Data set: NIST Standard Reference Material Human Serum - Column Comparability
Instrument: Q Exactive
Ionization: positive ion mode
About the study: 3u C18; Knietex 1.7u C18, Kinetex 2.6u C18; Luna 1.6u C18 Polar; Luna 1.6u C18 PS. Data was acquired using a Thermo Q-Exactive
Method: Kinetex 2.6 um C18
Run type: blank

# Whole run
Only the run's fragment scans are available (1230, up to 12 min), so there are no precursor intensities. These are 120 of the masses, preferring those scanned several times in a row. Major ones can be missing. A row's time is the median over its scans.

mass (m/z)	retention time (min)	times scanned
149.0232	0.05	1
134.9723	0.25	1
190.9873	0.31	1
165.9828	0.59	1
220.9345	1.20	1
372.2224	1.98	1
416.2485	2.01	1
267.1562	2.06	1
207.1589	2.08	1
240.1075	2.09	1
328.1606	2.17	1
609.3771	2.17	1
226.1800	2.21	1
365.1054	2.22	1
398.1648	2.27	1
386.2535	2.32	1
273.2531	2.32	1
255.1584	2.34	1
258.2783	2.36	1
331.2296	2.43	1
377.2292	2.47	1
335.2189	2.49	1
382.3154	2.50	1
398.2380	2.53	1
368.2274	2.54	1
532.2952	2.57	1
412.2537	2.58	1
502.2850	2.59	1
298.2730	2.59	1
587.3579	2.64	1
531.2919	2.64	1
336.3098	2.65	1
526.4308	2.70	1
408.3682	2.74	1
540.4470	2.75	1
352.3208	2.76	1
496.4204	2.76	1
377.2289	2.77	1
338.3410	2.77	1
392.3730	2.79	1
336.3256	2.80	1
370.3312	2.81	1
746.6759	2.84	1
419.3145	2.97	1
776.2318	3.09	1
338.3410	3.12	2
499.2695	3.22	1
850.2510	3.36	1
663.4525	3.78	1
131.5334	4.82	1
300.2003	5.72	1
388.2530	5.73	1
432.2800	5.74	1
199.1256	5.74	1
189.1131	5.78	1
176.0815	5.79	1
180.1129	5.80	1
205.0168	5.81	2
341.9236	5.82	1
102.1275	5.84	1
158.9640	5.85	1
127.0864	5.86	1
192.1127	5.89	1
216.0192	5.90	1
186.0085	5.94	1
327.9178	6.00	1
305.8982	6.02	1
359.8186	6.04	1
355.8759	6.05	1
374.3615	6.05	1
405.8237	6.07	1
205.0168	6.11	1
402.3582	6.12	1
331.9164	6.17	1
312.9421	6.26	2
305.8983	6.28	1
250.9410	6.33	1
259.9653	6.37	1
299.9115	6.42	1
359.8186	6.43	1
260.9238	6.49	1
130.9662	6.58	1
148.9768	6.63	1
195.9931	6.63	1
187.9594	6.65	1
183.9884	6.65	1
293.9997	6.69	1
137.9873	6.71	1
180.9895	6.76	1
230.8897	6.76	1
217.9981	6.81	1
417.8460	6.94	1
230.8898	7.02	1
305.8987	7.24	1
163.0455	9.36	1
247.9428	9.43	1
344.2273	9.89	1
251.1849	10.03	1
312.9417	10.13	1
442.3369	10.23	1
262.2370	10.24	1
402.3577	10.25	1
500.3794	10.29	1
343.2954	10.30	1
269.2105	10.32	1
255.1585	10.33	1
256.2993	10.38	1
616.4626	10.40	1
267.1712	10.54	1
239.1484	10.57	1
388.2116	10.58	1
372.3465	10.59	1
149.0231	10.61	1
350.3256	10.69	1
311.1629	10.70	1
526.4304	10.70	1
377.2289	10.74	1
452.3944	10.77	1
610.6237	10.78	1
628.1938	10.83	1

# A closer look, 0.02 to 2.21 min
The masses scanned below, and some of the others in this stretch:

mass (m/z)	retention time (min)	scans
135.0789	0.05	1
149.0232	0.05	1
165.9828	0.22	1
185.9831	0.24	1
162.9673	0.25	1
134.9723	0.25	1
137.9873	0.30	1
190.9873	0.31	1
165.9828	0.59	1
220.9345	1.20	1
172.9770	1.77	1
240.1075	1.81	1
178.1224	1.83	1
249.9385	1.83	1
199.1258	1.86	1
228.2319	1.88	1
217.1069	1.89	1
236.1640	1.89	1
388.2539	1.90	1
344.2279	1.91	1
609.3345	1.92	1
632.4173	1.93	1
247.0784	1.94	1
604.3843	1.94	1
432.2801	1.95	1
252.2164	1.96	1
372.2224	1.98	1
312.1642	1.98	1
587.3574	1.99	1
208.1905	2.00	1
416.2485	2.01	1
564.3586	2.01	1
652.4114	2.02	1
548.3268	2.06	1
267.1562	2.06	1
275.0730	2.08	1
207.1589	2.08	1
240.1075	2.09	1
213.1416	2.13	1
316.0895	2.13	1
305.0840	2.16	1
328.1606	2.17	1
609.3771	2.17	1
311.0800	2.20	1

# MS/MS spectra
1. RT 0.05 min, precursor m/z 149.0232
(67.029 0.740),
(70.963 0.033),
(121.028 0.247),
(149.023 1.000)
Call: Ion formula probably C8H5O3+.

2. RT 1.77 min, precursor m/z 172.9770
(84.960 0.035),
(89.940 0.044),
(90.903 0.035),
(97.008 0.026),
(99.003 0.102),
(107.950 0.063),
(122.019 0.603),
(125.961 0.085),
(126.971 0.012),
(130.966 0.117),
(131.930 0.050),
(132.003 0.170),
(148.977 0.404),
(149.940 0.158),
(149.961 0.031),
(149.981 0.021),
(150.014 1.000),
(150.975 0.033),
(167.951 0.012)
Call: Likely inorganic or metal-containing ion. (p = 0.80)

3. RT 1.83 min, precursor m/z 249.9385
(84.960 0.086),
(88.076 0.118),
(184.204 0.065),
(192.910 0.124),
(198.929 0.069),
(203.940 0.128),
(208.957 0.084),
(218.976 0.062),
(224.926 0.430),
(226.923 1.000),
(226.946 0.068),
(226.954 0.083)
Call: Likely inorganic or metal-containing ion. (p = 0.80)

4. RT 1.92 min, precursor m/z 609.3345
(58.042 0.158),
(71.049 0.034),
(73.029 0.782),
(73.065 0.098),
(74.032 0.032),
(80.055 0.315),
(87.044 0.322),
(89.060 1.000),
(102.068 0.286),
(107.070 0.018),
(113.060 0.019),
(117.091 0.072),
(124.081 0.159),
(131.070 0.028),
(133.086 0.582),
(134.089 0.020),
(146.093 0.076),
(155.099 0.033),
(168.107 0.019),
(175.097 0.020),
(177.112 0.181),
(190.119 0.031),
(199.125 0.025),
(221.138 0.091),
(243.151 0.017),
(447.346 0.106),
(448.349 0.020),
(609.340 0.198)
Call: Formula: undetermined. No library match.

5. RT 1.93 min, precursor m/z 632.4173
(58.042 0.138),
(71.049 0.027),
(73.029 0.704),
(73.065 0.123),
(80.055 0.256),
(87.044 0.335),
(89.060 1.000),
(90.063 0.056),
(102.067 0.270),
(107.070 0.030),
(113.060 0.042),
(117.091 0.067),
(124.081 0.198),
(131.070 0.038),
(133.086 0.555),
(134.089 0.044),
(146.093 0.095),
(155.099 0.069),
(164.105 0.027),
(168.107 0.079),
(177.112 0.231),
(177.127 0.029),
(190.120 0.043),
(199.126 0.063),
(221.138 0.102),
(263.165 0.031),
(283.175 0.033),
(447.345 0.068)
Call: Formula: undetermined. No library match. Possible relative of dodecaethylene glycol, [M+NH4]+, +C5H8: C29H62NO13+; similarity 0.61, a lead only.

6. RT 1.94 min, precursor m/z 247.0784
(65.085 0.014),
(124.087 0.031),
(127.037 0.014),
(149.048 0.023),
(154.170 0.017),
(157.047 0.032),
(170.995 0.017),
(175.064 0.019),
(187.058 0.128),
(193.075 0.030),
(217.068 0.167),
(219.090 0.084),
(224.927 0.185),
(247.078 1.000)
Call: Precursor loses CH2O to 217.068, C2H4O2 to 187.058. Formula: undetermined. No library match.

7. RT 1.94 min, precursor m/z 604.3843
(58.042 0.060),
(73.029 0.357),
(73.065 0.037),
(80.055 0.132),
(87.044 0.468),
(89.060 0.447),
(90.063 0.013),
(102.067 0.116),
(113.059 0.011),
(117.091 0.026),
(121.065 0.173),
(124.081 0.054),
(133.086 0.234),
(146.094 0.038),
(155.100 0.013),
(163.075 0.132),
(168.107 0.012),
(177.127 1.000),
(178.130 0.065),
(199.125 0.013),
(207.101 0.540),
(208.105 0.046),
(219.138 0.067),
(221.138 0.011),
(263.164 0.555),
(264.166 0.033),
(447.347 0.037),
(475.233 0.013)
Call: [M+NH4]+ of C34H50O8; probably Cc1cc(CCC(=O)OCCOCCOCCOC(=O)CCc2cc(C)c(O)c(C(C)(C)C)c2)cc(C(C)(C)C)c1O or a near isomer. (p = 0.80).
Annotated peaks: 73.029: C3H5O2+; 87.044: C4H7O2+; 121.065: C8H9O+; 163.075: C10H11O2+; 177.127: C12H17O+; 207.101: C12H15O3+; 219.138: C14H19O2+; 263.164: C16H23O3+
Candidates for C34H50O8 [M+NH4]+, with the chance of each: 0.26 Cc1cc(CCC(=O)OCCOCCOCCOC(=O)CCc2cc(C)c(O)c(C(C)(C)C)c2)cc(C(C)(C)C)c1O; 0.08 Cc1cc(O)c(C(C)(C)C)cc1CCC(=O)OCCOCCOCCOC(=O)CCc1cc(C(C)(C)C)c(O)cc1C; 0.04 CCCCc1cc(CCC(=O)OCCOCCOCCOC(=O)CCc2cc(C)c(O)c(CCCC)c2)cc(C)c1O; 0.04 Cc1cc(CCC(=O)OCCOCCOCCOC(=O)CCc2cc(C)c(O)c(CC(C)C)c2)cc(CC(C)C)c1O; 0.03 Cc1c(CCC(=O)OCCOCCOCCOC(=O)CCc2ccc(O)c(C(C)(C)C)c2C)ccc(O)c1C(C)(C)C; 0.55 other

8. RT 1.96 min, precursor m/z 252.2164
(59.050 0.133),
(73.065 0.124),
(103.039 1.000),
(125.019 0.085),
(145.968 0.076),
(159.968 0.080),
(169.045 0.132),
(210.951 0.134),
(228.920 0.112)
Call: Formula: undetermined. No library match.

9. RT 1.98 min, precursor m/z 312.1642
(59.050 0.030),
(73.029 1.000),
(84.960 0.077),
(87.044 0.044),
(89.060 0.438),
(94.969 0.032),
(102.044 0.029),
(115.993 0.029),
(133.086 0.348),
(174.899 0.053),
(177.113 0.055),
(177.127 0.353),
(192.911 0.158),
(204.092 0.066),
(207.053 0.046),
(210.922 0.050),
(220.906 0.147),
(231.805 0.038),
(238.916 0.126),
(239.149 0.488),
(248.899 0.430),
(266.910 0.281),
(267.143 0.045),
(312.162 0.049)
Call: Tentative formulas, best first: C12H26NO8+ 0.19. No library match.

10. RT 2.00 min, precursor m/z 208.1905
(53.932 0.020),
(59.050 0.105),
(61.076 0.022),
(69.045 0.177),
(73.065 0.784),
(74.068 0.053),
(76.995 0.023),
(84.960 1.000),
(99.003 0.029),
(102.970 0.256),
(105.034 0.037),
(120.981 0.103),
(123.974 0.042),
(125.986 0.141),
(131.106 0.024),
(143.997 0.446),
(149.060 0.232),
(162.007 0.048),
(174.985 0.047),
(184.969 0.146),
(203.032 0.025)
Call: Ion formula probably C10H26NO3+. The call may need more than this one scan. Much of the strong signal is not assigned to this ion.

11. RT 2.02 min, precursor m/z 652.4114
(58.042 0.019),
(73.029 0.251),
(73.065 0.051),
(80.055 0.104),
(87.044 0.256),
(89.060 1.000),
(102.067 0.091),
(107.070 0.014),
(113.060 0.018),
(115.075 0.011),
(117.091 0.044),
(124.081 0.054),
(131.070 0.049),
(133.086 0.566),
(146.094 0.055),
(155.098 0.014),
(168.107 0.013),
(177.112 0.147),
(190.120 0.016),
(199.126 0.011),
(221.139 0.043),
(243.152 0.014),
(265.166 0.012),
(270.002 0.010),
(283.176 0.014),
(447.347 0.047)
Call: [M+NH4]+ of C28H58O15; probably HO-PEG14-OH, OCCOCCOCCOCCOCCOCCOCCOCCOCCOCCOCCOCCOCCOCCO or a near isomer. (p = 0.79). Class: Organooxygen compounds.
Annotated peaks: 73.029: C3H5O2+; 73.065: C4H9O+; 87.044: C4H7O2+; 89.060: C4H9O2+; 117.091: C6H13O2+; 131.070: C6H11O3+; 133.086: C6H13O3+; 177.112: C8H17O4+; 221.139: C10H21O5+
Candidates for C28H58O15 [M+NH4]+, with the chance of each: 0.41 HO-PEG14-OH, OCCOCCOCCOCCOCCOCCOCCOCCOCCOCCOCCOCCOCCOCCO; 0.59 other

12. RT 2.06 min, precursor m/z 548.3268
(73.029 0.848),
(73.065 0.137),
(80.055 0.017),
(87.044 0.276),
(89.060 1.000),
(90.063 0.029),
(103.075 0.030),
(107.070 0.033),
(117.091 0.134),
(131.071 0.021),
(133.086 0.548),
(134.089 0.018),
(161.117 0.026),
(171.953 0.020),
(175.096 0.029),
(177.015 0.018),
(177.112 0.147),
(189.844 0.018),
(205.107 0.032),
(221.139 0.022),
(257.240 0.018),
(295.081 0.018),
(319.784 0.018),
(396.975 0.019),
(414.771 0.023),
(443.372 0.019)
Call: Ion C23H50NO13+, likely [M+NH4]+ of C23H46O13; structure open. (p = 0.87).
Annotated peaks: 73.029: C3H5O2+; 73.065: C4H9O+; 87.044: C4H7O2+; 89.060: C4H9O2+; 117.091: C6H13O2+; 133.086: C6H13O3+; 177.112: C8H17O4+
Candidates for C23H46O13 [M+NH4]+, with the chance of each: 0.20 O=COCCOCCOCCOCCOCCOCCOCCOCCOCCOCCOCCO (in silico); 0.80 other

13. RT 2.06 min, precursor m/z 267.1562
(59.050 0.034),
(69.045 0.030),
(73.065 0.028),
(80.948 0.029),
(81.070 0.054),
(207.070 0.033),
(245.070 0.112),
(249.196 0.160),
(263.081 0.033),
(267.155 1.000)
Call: Formula: undetermined. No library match.

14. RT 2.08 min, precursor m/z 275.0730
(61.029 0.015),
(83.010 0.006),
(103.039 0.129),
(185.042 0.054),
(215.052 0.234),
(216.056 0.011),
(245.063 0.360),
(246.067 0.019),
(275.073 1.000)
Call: Ion formula probably C9H16NaO8+. (p = 0.62).
Annotated peaks: 61.029: C2H5O2+; 103.039: C4H7O3+ (C5H9NaO5 lost); 185.042: C6H10NaO5+ (C3H6O3 lost); 215.052: C7H12NaO6+ (C2H4O2 lost); 245.063: C8H14NaO7+ (CH2O lost); 275.073: C9H16NaO8+ precursor
Candidates for C9H16O8 [M+Na]+, with the chance of each: 0.28 acetyloxymethoxymethoxymethoxymethoxymethyl acetate, CC(=O)OCOCOCOCOCOC(C)=O; 0.72 other

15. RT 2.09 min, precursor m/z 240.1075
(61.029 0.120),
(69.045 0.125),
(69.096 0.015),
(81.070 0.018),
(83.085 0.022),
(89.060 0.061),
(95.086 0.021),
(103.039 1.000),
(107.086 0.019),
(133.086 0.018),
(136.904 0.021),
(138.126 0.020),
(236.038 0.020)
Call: Ion C8H18NO7+, likely [M+NH4]+ of C8H14O7; structure open. (p = 0.96). Class: Carboxylic acids and derivatives.
Annotated peaks: 61.029: C2H5O2+ (C6H13NO5 lost); 89.060: C4H9O2+ (C4H9NO5 lost); 103.039: C4H7O3+ (C4H11NO4 lost)
Candidates for C8H14O7 [M+NH4]+, with the chance of each: 0.21 acetyloxymethoxymethoxymethoxymethyl acetate, CC(=O)OCOCOCOCOC(C)=O; 0.04 CC(=O)OOCCOCCOOC(C)=O (in silico); 0.75 other

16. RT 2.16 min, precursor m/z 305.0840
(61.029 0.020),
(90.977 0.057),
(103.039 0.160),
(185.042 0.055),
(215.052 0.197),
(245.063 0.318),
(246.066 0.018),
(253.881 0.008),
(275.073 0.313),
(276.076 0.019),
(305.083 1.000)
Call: Ion formula probably C10H18NaO9+. (p = 0.62).
Annotated peaks: 61.029: C2H5O2+; 103.039: C4H7O3+; 185.042: C6H10NaO5+ (C4H8O4 lost); 215.052: C7H12NaO6+ (C3H6O3 lost); 245.063: C8H14NaO7+ (C2H4O2 lost); 275.073: C9H16NaO8+ (CH2O lost); 305.083: C10H18NaO9+ precursor

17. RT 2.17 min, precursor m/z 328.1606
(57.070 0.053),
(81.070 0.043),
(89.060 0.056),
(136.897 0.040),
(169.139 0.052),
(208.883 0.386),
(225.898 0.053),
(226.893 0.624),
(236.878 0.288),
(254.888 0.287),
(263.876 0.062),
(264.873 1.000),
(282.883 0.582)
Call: Formula: undetermined. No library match.

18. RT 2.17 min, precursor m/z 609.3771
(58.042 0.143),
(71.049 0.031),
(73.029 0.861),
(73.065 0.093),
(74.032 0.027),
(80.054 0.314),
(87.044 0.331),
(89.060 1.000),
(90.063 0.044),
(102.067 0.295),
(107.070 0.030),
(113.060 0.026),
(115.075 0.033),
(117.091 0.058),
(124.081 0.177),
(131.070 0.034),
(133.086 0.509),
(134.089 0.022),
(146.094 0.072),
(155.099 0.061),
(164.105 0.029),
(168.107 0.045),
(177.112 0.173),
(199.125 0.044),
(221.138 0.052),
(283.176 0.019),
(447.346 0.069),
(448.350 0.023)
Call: Tentative formulas, best first: C30H58O10P+ 0.08. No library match.

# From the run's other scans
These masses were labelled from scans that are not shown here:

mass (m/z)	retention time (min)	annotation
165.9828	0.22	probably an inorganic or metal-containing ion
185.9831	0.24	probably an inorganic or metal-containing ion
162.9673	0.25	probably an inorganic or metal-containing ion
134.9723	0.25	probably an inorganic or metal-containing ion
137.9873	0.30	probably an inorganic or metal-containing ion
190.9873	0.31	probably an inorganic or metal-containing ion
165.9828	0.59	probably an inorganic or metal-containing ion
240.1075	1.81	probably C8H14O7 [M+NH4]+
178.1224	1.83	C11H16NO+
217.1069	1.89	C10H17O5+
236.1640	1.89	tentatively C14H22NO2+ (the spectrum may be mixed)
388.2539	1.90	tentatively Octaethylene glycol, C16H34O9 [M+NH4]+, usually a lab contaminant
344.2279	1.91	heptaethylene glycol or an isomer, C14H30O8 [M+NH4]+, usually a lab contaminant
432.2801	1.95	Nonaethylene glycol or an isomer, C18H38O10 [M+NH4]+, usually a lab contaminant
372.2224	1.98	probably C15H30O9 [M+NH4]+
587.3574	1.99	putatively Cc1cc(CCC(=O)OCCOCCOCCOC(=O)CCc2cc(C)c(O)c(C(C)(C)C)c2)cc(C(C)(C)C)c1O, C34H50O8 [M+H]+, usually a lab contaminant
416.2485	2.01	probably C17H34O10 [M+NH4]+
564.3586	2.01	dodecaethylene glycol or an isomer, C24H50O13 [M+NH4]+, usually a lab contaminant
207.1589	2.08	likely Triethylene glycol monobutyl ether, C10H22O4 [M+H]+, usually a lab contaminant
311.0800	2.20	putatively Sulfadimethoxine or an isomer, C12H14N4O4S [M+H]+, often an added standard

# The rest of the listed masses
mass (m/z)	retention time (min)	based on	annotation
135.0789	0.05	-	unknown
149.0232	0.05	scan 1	tentatively C8H5O3+
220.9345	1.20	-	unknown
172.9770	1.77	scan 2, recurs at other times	probably an inorganic or metal-containing ion (perhaps background, or a peak's tail)
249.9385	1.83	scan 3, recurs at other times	probably an inorganic or metal-containing ion (perhaps background, or a peak's tail)
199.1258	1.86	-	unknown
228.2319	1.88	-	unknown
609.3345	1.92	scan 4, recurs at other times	unknown (perhaps background, or a peak's tail)
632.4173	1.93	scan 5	unknown
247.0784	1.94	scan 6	unknown
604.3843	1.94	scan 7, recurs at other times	likely Cc1cc(CCC(=O)OCCOCCOCCOC(=O)CCc2cc(C)c(O)c(C(C)(C)C)c2)cc(C(C)(C)C)c1O or an isomer, C34H50O8 [M+NH4]+, usually a lab contaminant (perhaps background, or a peak's tail)
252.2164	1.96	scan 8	unknown
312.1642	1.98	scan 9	unknown
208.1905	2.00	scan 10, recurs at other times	tentatively C10H26NO3+ (the spectrum may be mixed) (perhaps background, or a peak's tail)
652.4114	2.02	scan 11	likely HO-PEG14-OH or an isomer, C28H58O15 [M+NH4]+, usually a lab contaminant
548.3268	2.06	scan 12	probably C23H46O13 [M+NH4]+
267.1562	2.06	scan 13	unknown
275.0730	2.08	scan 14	tentatively C9H16NaO8+
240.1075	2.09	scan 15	probably C8H14O7 [M+NH4]+
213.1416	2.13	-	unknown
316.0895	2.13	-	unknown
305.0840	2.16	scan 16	tentatively C10H18NaO9+
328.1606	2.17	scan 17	unknown
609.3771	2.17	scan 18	unknown